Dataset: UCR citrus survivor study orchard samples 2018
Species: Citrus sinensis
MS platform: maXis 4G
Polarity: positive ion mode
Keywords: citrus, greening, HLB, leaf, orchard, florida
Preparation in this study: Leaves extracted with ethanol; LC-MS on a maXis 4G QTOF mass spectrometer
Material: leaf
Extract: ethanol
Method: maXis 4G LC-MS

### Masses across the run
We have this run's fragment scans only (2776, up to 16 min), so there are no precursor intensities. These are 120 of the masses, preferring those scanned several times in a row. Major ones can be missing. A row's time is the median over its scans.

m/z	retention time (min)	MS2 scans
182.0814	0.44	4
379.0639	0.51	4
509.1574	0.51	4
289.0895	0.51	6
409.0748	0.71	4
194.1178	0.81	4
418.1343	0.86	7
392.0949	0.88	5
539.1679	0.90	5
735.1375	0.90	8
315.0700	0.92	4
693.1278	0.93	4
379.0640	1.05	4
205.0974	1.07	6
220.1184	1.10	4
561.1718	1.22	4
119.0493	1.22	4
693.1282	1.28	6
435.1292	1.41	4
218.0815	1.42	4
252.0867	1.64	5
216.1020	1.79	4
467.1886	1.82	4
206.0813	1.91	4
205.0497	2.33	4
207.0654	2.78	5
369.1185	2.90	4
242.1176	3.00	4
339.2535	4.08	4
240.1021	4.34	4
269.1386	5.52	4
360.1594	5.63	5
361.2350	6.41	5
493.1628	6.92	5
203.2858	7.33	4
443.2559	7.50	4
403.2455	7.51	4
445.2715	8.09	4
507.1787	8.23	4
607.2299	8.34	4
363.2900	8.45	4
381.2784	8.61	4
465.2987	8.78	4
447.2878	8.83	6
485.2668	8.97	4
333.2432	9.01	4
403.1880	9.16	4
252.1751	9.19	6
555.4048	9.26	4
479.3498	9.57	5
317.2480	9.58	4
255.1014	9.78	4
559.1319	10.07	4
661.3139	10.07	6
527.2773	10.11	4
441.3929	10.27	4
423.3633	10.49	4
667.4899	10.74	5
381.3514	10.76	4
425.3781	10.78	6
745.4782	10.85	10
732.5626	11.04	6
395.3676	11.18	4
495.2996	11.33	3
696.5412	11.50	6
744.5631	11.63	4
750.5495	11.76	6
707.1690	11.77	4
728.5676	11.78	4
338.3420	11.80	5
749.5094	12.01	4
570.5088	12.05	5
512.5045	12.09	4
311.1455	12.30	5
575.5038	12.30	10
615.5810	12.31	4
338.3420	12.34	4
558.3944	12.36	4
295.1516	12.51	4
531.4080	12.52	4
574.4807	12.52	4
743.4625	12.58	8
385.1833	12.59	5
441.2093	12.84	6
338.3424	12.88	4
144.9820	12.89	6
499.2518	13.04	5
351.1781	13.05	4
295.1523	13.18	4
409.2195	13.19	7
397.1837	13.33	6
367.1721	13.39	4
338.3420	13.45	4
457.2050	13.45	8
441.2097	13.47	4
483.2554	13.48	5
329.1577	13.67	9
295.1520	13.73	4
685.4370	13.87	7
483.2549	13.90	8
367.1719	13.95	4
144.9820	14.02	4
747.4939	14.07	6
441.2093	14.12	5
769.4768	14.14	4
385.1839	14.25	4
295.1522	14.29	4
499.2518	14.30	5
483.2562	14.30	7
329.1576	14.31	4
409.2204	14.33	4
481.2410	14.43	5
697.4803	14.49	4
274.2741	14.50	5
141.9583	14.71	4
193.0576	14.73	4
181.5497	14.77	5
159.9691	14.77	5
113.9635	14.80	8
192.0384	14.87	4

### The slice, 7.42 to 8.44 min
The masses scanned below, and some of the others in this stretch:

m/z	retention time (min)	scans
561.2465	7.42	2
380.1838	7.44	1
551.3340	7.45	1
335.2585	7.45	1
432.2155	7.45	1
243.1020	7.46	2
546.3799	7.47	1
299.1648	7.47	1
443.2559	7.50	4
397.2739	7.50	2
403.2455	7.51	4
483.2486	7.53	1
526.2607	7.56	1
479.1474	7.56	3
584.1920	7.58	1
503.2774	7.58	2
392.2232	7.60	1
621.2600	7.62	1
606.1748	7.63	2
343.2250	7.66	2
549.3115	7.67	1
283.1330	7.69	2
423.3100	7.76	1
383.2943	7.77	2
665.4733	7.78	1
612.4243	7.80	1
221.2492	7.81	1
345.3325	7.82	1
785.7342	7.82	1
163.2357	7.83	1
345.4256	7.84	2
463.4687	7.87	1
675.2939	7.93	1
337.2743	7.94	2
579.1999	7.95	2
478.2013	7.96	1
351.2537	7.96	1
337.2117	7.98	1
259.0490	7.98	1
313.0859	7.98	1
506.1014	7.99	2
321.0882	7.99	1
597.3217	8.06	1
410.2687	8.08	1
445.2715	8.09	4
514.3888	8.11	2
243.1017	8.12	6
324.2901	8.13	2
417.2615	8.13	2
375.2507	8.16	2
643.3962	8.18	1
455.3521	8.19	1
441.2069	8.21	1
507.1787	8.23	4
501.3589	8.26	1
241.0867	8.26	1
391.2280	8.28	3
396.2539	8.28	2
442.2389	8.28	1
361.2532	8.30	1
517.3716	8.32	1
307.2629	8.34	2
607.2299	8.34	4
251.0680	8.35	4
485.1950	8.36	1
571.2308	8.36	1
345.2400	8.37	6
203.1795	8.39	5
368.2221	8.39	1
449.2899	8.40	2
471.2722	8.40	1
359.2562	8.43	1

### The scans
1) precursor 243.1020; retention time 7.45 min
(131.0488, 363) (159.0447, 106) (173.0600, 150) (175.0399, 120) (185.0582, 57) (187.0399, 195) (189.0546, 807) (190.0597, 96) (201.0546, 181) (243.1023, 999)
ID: Ion formula C15H15O3+; adduct and structure open. Estimated probability 1.00. Class: Coumarins and derivatives.
Assigned peaks:
- 243.1023 C15H15O3+ precursor
- 201.0546 C12H9O3+ (loss of C3H6)
- 189.0546 C11H9O3+ (loss of C4H6)
- 173.0600 C11H9O2+ (loss of C4H6O)
- 159.0447 C10H7O2+ (loss of C5H8O)
- 131.0488 C9H7O+

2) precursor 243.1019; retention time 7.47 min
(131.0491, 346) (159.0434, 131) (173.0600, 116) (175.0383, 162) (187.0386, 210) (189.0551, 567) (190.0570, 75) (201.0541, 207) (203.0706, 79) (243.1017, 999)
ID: Ion formula C15H15O3+; adduct and structure open. Estimated probability 1.00. Class: Coumarins and derivatives.
Assigned peaks:
- 243.1017 C15H15O3+ precursor
- 203.0706 C12H11O3+ (loss of C3H4)
- 201.0541 C12H9O3+ (loss of C3H6)
- 189.0551 C11H9O3+ (loss of C4H6)
- 187.0386 C11H7O3+ (loss of C4H8)
- 175.0383 C10H7O3+ (loss of C5H8)
- 173.0600 C11H9O2+ (loss of C4H6O)
- 159.0434 C10H7O2+ (loss of C5H8O)
- 131.0491 C9H7O+

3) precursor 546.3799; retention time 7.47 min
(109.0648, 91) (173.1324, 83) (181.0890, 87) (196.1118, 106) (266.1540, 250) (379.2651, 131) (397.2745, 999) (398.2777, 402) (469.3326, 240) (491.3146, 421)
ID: Ion formula C32H52NO6+; adduct and structure open. Estimated probability 0.97.
Assigned peaks:
- 469.3326 C30H45O4+ (loss of C2H7NO2)
- 397.2745 C26H37O3+
- 266.1540 C18H20NO+
- 196.1118 C14H14N+
- 173.1324 C13H17+
- 109.0648 C7H9O+

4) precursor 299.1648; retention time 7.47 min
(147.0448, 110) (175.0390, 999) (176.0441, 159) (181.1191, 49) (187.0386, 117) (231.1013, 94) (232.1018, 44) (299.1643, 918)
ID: Ion C19H23O3+, likely [M+H]+ of C19H22O3; structure open. Estimated probability 0.90.
Ranked candidates for C19H22O3 [M+H]+:
- ostruthin, CC(C)=CCCC(C)=CCc1cc2ccc(=O)oc2cc1O (10%)
- 7-(3-methylbut-2-enoxy)-6-(3-methylbut-2-enyl)chromen-2-one, CC(C)=CCOc1cc2oc(=O)ccc2cc1CC=C(C)C (7%)
- CC1=C(Cc2cc3ccc(=O)oc3cc2O)CC(C)(C)CC1 (6%)
- none of these (77%)
Assigned peaks:
- 299.1643 C19H23O3+ precursor
- 231.1013 C14H15O3+ (loss of C5H8)
- 187.0386 C11H7O3+
- 175.0390 C10H7O3+
- 147.0448 C9H7O2+

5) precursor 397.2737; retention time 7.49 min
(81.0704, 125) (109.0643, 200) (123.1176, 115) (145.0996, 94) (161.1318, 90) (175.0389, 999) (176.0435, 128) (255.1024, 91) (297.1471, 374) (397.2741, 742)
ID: Ion formula C26H37O3+; adduct and structure open. Estimated probability 0.97.
Assigned peaks:
- 397.2741 C26H37O3+ precursor
- 297.1471 C19H21O3+
- 255.1024 C16H15O3+
- 175.0389 C10H7O3+
- 161.1318 C12H17+
- 123.1176 C9H15+
- 109.0643 C7H9O+
- 81.0704 C6H9+

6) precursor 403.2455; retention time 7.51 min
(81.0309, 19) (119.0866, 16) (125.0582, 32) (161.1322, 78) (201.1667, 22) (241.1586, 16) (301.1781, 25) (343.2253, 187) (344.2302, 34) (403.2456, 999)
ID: Ion C22H36NaO5+, likely [M+Na]+ of C22H36O5; structure open. Estimated probability 0.97. Class: Prenol lipids.
Assigned peaks:
- 403.2456 C22H36NaO5+ precursor
- 161.1322 C12H17+
- 81.0309 C3H6NaO+

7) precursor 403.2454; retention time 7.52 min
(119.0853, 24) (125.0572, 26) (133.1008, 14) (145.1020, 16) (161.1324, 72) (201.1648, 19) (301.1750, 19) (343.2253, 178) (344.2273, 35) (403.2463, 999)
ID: Ion C22H36NaO5+, likely [M+Na]+ of C22H36O5; structure open. Estimated probability 0.99. Class: Prenol lipids.
Assigned peaks:
- 403.2463 C22H36NaO5+ precursor
- 161.1324 C12H17+
- 133.1008 C10H13+
- 125.0572 C5H10NaO2+
- 119.0853 C9H11+

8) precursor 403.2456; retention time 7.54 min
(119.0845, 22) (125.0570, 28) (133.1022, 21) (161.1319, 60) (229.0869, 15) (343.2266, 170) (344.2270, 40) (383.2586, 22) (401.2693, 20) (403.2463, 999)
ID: Ion C22H36NaO5+, likely [M+Na]+ of C22H36O5; structure open. Estimated probability 0.94. Class: Prenol lipids.
Assigned peaks:
- 403.2463 C22H36NaO5+ precursor
- 343.2266 C22H31O3+
- 161.1319 C12H17+
- 125.0570 C5H10NaO2+
- 119.0845 C9H11+

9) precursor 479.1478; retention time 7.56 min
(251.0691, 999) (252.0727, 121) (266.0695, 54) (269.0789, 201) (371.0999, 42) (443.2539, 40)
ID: Ion formula C28H24NaO6+; adduct and structure open. Estimated probability 0.99. Class: Coumarins and derivatives.
Assigned peaks:
- 269.0789 C14H14NaO4+
- 251.0691 C16H11O3+

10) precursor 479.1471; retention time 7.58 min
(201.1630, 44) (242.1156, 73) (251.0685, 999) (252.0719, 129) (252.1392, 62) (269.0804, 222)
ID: Ion formula C28H24NaO6+; adduct and structure open. Estimated probability 0.99. Class: Coumarins and derivatives.
Assigned peaks:
- 269.0804 C16H13O4+
- 251.0685 C14H12NaO3+

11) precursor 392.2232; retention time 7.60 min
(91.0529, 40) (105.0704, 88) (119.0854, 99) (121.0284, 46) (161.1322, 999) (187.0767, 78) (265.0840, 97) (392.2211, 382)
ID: Ion formula probably C25H30NO3+. Estimated probability 0.83.
Assigned peaks:
- 161.1322 C12H17+
- 121.0284 C7H5O2+
- 119.0854 C9H11+
- 105.0704 C8H9+

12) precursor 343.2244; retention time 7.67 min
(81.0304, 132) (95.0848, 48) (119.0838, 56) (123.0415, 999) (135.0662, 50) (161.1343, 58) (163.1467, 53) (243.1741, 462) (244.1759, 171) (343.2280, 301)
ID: Ion C20H32NaO3+, likely [M+Na]+ of C20H32O3; structure open. Estimated probability 0.93. Class: Prenol lipids.
Assigned peaks:
- 343.2280 C20H32NaO3+ precursor
- 243.1741 C17H23O+
- 123.0415 C5H8NaO2+
- 95.0848 C7H11+
- 81.0304 C3H6NaO+

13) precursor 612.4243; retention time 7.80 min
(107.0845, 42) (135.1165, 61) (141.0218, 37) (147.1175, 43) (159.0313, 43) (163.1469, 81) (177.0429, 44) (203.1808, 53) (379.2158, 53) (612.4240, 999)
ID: By mass alone: 135.1165 C10H15+, 107.0845 C8H11+.

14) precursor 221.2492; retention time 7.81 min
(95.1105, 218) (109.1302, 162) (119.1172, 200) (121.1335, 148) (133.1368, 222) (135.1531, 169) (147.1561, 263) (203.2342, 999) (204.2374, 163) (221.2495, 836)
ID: Not annotated.

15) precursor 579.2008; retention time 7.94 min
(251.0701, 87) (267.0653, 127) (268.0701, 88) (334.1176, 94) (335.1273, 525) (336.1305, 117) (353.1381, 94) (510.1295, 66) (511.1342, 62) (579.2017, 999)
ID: Ion C33H32NaO8+, likely [M+Na]+ of C33H32O8; structure open. Estimated probability 0.96.
Ranked candidates for C33H32O8 [M+Na]+:
- C=CC(C)(C)c1c2c(c(OC3c4c(ccc5ccc(=O)oc45)OC(C)(C)C3O)c3ccc(=O)oc13)C=CC(C)(C)O2 (9%)
- C=CC(C)(C)c1c2c(cc3ccc(=O)oc13)C(OC1c3c(ccc4ccc(=O)oc34)OC(C)(C)C1O)=CC(C)(C)O2 (3%)
- none of these (88%)
Assigned peaks:
- 579.2017 C33H32NaO8+ precursor
- 511.1342 C28H24NaO8+ (loss of C5H8)
- 510.1295 C28H23NaO8+•
- 353.1381 C21H21O5+
- 335.1273 C21H19O4+
- 334.1176 C19H19NaO4+•
- 268.0701 C14H13NaO4+•
- 267.0653 C16H11O4+
- 251.0701 C16H11O3+

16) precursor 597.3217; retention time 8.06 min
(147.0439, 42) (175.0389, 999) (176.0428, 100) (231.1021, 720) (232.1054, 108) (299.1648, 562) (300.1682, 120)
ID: Ion formula C38H45O6+; adduct and structure open. Estimated probability 0.96. Class: Coumarins and derivatives.
Assigned peaks:
- 299.1648 C19H23O3+
- 231.1021 C14H15O3+
- 175.0389 C10H7O3+
- 147.0439 C9H7O2+

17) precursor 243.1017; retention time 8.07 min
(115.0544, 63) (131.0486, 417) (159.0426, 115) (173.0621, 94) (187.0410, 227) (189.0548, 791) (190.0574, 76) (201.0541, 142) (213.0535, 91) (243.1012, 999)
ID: Ion formula C15H15O3+; adduct and structure open. Estimated probability 1.00. Class: Coumarins and derivatives.
Assigned peaks:
- 243.1012 C15H15O3+ precursor
- 213.0535 C13H9O3+ (loss of C2H6)
- 201.0541 C12H9O3+ (loss of C3H6)
- 189.0548 C11H9O3+ (loss of C4H6)
- 131.0486 C9H7O+
- 115.0544 C9H7+

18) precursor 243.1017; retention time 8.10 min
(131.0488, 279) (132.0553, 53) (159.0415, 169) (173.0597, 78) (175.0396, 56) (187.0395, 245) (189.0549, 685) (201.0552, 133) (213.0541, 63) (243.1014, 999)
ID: Ion formula C15H15O3+; adduct and structure open. Estimated probability 1.00. Class: Coumarins and derivatives.
Assigned peaks:
- 243.1014 C15H15O3+ precursor
- 213.0541 C13H9O3+ (loss of C2H6)
- 201.0552 C12H9O3+ (loss of C3H6)
- 189.0549 C11H9O3+ (loss of C4H6)
- 187.0395 C11H7O3+ (loss of C4H8)
- 175.0396 C10H7O3+ (loss of C5H8)
- 173.0597 C11H9O2+ (loss of C4H6O)
- 131.0488 C9H7O+

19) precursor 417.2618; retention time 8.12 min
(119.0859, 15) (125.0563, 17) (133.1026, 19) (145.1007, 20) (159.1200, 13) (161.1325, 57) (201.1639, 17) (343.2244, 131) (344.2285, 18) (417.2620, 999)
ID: Ion C23H38NaO5+, likely [M+Na]+ of C23H38O5; structure open. Estimated probability 0.94. Class: Prenol lipids.
Assigned peaks:
- 417.2620 C23H38NaO5+ precursor
- 343.2244 C20H32NaO3+ (loss of C3H6O2)
- 201.1639 C15H21+
- 161.1325 C12H17+
- 145.1007 C11H13+
- 125.0563 C5H10NaO2+
- 119.0859 C9H11+

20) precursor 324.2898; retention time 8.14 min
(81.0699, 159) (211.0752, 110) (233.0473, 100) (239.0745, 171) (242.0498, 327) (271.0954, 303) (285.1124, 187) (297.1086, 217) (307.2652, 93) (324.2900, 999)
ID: Ion C20H38NO2+, likely [M+H]+ of C20H37NO2; structure open.

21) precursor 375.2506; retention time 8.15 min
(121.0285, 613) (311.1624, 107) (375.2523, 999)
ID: Tentatively the lipid MG 18:3 (C21H36O4, [M+Na]+). Another ion of the same compound would help confirm this. Estimated probability 0.50.
Assigned peaks:
- 375.2523 C21H36NaO4+ precursor
- 121.0285 C7H5O2+

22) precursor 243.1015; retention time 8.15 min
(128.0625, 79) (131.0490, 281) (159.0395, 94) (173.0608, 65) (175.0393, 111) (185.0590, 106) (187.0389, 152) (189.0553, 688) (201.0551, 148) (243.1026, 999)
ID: Ion formula C15H15O3+; adduct and structure open. Estimated probability 1.00. Class: Coumarins and derivatives.
Assigned peaks:
- 243.1026 C15H15O3+ precursor
- 201.0551 C12H9O3+ (loss of C3H6)
- 189.0553 C11H9O3+ (loss of C4H6)
- 187.0389 C11H7O3+ (loss of C4H8)
- 185.0590 C12H9O2+ (loss of C3H6O)
- 175.0393 C10H7O3+ (loss of C5H8)
- 131.0490 C9H7O+
- 128.0625 C10H8+•

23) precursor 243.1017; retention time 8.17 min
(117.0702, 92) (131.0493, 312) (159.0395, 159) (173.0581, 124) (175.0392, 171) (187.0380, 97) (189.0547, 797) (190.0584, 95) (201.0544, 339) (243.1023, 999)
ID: Ion formula C15H15O3+; adduct and structure open. Estimated probability 1.00. Class: Coumarins and derivatives.
Assigned peaks:
- 243.1023 C15H15O3+ precursor
- 201.0544 C12H9O3+ (loss of C3H6)
- 189.0547 C11H9O3+ (loss of C4H6)
- 187.0380 C11H7O3+ (loss of C4H8)
- 175.0392 C10H7O3+ (loss of C5H8)
- 131.0493 C9H7O+
- 117.0702 C9H9+

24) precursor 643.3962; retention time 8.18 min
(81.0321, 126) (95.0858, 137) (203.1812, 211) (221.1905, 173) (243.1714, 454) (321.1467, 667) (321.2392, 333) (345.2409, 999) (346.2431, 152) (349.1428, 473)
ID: By mass alone: 95.0858 C7H11+.

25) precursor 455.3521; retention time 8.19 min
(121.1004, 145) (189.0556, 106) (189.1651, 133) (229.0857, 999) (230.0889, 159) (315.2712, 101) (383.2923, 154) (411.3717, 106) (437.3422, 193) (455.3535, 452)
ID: Ion formula C30H47O3+; adduct and structure open. Estimated probability 0.99.
Ranked candidates for C30H46O3 [M+H]+:
- Abruslactone A, CC12CC(OC1=O)C1(C)CCC3(C)C(=CCC4C5(C)CCC(O)C(C)(C)C5CCC43C)C1C2 (18%)
- 3-Hydroxy-11-ursen-28,13-olide, CC1CCC23CCC4(C)C5(C)CCC6C(C)(C)C(O)CCC6(C)C5C=CC4(OC2=O)C3C1C (6%)
- 3alpha-hydroxyolean-11-en-28,13beta-olide, CC1(C)CCC23CCC4(C)C5(C)CCC6C(C)(C)C(O)CCC6(C)C5C=CC4(OC2=O)C3C1 (6%)
- none of these (70%)
Assigned peaks:
- 455.3535 C30H47O3+ precursor
- 437.3422 C30H45O2+ (loss of H2O)
- 383.2923 C26H39O2+ (loss of C4H8O)
- 229.0857 C14H13O3+
- 121.1004 C9H13+

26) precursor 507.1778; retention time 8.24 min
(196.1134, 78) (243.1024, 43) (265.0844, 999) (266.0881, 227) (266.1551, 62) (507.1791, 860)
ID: Ion formula probably C30H28NaO6+. Estimated probability 0.86.
Assigned peaks:
- 507.1791 C30H28NaO6+ precursor
- 243.1024 C15H15O3+

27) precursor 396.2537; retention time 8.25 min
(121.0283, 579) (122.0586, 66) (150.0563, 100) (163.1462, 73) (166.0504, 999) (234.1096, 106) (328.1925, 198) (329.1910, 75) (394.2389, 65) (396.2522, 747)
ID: Ion C25H34NO3+, likely [M+H]+ of C25H33NO3; structure open. A better scan would help confirm this. Estimated probability 0.74.
Assigned peaks:
- 396.2522 C25H34NO3+ precursor
- 329.1910 C24H25O+
- 166.0504 C8H8NO3+
- 121.0283 C7H5O2+

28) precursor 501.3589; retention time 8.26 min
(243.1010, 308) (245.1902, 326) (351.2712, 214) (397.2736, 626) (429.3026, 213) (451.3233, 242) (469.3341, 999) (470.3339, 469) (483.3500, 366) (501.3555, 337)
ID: Ion formula probably C31H49O5+. A better scan would help confirm this.

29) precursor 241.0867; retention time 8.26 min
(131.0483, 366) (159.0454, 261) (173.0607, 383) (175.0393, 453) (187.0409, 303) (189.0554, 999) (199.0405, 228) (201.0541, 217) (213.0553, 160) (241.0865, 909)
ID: Ion formula C15H13O3+; adduct and structure open. Estimated probability 0.99. Class: Coumarins and derivatives.
Assigned peaks:
- 241.0865 C15H13O3+ precursor
- 213.0553 C13H9O3+ (loss of C2H4)
- 201.0541 C12H9O3+ (loss of C3H4)
- 189.0554 C11H9O3+ (loss of C4H4)
- 175.0393 C10H7O3+ (loss of C5H6)
- 131.0483 C9H7O+

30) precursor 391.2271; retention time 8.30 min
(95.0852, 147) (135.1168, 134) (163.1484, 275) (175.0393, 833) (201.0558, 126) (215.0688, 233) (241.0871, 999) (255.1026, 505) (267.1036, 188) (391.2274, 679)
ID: By mass alone: 163.1484 C12H19+, 135.1168 C10H15+, 95.0852 C7H11+.

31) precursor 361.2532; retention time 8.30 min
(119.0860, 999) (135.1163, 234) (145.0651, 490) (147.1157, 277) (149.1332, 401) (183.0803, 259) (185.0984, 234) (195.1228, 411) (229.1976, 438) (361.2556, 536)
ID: By mass alone: 135.1163 C10H15+, 119.0860 C9H11+.

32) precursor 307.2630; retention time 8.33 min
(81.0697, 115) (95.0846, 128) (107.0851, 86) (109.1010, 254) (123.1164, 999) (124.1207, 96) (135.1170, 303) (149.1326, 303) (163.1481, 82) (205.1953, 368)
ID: Ion formula C20H35O2+; adduct and structure open. Estimated probability 1.00.
Assigned peaks:
- 205.1953 C15H25+
- 163.1481 C12H19+
- 149.1326 C11H17+
- 135.1170 C10H15+
- 123.1164 C9H15+
- 109.1010 C8H13+
- 107.0851 C8H11+
- 95.0846 C7H11+
- 81.0697 C6H9+

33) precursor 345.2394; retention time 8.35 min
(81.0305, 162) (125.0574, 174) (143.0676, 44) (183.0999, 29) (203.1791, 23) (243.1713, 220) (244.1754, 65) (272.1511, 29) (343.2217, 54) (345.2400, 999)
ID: Ion C20H34NaO3+, likely [M+Na]+ of C20H34O3; structure open. Estimated probability 0.81.
Ranked candidates for C20H34O3 [M+Na]+:
- CC(C)CC(=O)OC1CC2(C)OC(C)(C)C1CC1C(C)CCC12 (11%)
- CC1=CCC2(C)CCC(O)(C(C)C)C2C(OC(=O)CC(C)C)C1 (5%)
- CCC(C)C(=O)OC(C)(C)C12CC3CC(C1)C(C(C)(C)O)(C3)C2 (4%)
- none of these (80%)
Assigned peaks:
- 345.2400 C20H34NaO3+ precursor
- 243.1713 C15H24NaO+
- 203.1791 C15H23+
- 183.0999 C8H16NaO3+
- 143.0676 C5H12NaO3+
- 125.0574 C5H10NaO2+
- 81.0305 C3H6NaO+

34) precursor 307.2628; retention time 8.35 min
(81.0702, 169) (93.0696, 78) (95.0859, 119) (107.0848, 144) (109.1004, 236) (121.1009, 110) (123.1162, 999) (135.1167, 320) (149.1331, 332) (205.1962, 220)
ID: Ion formula C20H35O2+; adduct and structure open. Estimated probability 1.00.
Assigned peaks:
- 149.1331 C11H17+
- 135.1167 C10H15+
- 123.1162 C9H15+
- 121.1009 C9H13+
- 109.1004 C8H13+
- 107.0848 C8H11+
- 95.0859 C7H11+
- 93.0696 C7H9+
- 81.0702 C6H9+

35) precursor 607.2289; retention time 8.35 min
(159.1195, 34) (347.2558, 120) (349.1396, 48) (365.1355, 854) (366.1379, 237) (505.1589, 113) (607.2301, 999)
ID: Ion formula probably C35H36NaO8+. Estimated probability 0.68.
Assigned peaks:
- 607.2301 C35H36NaO8+ precursor
- 505.1589 C30H26NaO6+
- 365.1355 C20H22NaO5+
- 349.1396 C20H22NaO4+

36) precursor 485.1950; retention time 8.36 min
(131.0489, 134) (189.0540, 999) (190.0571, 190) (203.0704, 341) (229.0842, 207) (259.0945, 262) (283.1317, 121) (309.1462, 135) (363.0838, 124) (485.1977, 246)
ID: Ion formula probably C30H29O6+. A better scan would help confirm this. Estimated probability 0.77.
Ranked candidates for C30H28O6 [M+H]+:
- C=C(C)C1C(c2cc3ccc(=O)oc3cc2OC)C=C(C)CC1c1cc2ccc(=O)oc2cc1OC (6%)
- C=C(C)C1C(c2c(OC)ccc3ccc(=O)oc23)C=C(C)CC1c1c(OC)ccc2ccc(=O)oc12 (4%)
- COc1ccc2ccc(=O)oc2c1C=CC1(C)CCC(C)=CC1c1c(OC)ccc2ccc(=O)oc12 (3%)
- none of these (87%)
Assigned peaks:
- 485.1977 C30H29O6+ precursor
- 283.1317 C18H19O3+
- 203.0704 C12H11O3+
- 189.0540 C11H9O3+
- 131.0489 C9H7O+

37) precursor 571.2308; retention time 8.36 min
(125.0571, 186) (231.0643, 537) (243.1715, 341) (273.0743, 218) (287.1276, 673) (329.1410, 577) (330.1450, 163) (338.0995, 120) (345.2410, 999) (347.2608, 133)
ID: No confident match or formula.

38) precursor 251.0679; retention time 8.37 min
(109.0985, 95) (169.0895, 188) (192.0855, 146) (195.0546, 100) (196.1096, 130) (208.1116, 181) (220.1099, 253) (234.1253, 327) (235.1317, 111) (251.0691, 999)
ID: Unassigned.

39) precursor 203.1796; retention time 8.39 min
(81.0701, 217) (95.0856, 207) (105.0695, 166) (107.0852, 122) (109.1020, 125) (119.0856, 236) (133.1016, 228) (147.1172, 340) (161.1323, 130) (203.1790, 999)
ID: Ion formula C15H23+; adduct and structure open. Estimated probability 1.00.
Assigned peaks:
- 203.1790 C15H23+ precursor
- 161.1323 C12H17+ (loss of C3H6)
- 147.1172 C11H15+ (loss of C4H8)
- 133.1016 C10H13+ (loss of C5H10)
- 119.0856 C9H11+ (loss of C6H12)
- 109.1020 C8H13+ (loss of C7H10)
- 107.0852 C8H11+ (loss of C7H12)
- 105.0695 C8H9+ (loss of C7H14)
- 95.0856 C7H11+
- 81.0701 C6H9+

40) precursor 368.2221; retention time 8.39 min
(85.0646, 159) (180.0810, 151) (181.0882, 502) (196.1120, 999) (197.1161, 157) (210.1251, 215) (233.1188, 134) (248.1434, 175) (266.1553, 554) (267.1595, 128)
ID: Ion formula C23H30NO3+; adduct and structure open. Estimated probability 0.99.
Assigned peaks:
- 248.1434 C18H18N+
- 233.1188 C17H15N+•
- 210.1251 C12H18O3+•
- 196.1120 C14H14N+
- 181.0882 C13H11N+•
- 180.0810 C13H10N+
- 85.0646 C5H9O+

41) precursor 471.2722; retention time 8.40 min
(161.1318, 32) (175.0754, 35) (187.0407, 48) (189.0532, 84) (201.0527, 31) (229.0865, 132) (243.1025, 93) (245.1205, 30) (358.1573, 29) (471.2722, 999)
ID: Ion formula probably C26H40NaO6+. A better scan would help confirm this.

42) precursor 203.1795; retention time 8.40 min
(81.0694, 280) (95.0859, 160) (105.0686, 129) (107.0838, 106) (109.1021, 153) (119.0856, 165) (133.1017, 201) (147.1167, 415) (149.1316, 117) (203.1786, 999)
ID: Ion formula C15H23+; adduct and structure open. Estimated probability 1.00.
Assigned peaks:
- 203.1786 C15H23+ precursor
- 149.1316 C11H17+ (loss of C4H6)
- 147.1167 C11H15+ (loss of C4H8)
- 133.1017 C10H13+ (loss of C5H10)
- 119.0856 C9H11+ (loss of C6H12)
- 95.0859 C7H11+
- 81.0694 C6H9+

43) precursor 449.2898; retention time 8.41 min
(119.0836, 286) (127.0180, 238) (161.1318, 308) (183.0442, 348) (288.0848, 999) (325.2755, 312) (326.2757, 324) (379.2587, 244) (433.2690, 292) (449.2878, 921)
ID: Ion formula probably C26H41O6+. Some main peaks are unassigned, so the spectrum may be mixed.

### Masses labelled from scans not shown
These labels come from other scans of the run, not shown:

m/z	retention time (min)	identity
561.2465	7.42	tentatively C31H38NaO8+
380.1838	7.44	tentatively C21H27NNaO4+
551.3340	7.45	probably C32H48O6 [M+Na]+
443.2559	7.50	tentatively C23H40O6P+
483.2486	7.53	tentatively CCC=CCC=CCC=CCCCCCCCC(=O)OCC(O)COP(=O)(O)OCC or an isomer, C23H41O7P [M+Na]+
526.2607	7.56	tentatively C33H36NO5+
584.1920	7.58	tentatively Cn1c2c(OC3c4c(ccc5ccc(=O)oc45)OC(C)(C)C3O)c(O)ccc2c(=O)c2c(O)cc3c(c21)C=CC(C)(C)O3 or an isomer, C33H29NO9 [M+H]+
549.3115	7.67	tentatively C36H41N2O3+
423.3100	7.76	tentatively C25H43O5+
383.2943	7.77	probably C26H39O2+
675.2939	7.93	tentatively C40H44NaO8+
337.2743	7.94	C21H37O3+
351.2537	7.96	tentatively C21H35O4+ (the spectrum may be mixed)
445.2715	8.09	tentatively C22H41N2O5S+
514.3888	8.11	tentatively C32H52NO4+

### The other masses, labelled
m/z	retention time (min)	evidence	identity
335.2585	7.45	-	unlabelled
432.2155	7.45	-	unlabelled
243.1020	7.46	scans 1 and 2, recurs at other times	C15H15O3+ (perhaps background, or a peak's tail)
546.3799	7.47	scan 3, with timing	probably [M+NH4]+ of the molecule that gives 551.3340 (C32H48O6)
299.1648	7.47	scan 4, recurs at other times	probably C19H22O3 [M+H]+ (perhaps background, or a peak's tail)
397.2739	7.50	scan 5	C26H37O3+
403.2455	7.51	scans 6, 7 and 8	probably C22H36O5 [M+Na]+
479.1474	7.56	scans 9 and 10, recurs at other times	C28H24NaO6+ (perhaps background, or a peak's tail)
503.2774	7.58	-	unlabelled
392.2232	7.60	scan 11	tentatively C25H30NO3+
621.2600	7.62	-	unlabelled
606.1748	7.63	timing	probably [M+Na]+ of the molecule that gives 584.1920 (C33H29NO9)
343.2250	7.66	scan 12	probably C20H32O3 [M+Na]+
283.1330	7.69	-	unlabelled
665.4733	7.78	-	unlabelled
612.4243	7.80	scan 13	unlabelled
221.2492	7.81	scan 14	unlabelled
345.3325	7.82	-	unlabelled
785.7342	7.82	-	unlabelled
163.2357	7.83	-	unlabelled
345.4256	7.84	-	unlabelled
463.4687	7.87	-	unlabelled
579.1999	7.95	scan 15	probably C33H32O8 [M+Na]+
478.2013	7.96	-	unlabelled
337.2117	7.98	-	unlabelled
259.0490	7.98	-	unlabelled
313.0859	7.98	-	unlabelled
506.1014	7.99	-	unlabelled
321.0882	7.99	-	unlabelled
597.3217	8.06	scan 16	C38H45O6+
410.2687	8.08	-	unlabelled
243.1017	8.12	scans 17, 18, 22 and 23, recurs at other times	C15H15O3+ (perhaps background, or a peak's tail)
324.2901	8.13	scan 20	probably C20H37NO2 [M+H]+
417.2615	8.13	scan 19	probably C23H38O5 [M+Na]+
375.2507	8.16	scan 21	tentatively MG 18:3, C21H36O4 [M+Na]+
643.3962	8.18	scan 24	unlabelled
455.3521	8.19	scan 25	C30H47O3+
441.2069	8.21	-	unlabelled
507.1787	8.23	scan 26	tentatively C30H28NaO6+
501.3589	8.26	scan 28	tentatively C31H49O5+
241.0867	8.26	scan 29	C15H13O3+
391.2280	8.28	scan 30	unlabelled
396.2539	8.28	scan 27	probably C25H33NO3 [M+H]+
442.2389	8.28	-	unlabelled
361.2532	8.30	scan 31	unlabelled
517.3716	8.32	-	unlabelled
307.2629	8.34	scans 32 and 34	C20H35O2+
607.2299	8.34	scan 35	tentatively C35H36NaO8+
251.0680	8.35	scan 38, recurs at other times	unlabelled (perhaps background, or a peak's tail)
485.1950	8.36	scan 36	tentatively C30H29O6+
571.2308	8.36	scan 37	unlabelled
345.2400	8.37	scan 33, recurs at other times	probably C20H34O3 [M+Na]+ (perhaps background, or a peak's tail)
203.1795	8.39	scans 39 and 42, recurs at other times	C15H23+ (perhaps background, or a peak's tail)
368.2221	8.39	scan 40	C23H30NO3+
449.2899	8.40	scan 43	tentatively C26H41O6+ (the spectrum may be mixed)
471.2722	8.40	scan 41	tentatively C26H40NaO6+
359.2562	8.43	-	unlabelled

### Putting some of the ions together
- At 7.45 min, 2 masses probably come from one molecule, C32H48O6: 551.3340 [M+Na]+ and 546.3799 [M+NH4]+.
- At 7.58 min, 2 masses probably come from one molecule, tentatively Cn1c2c(OC3c4c(ccc5ccc(=O)oc45)OC(C)(C)C3O)c(O)ccc2c(=O)c2c(O)cc3c(c21)C=CC(C)(C)O3 or an isomer (C33H29NO9): 584.1920 [M+H]+ and 606.1748 [M+Na]+.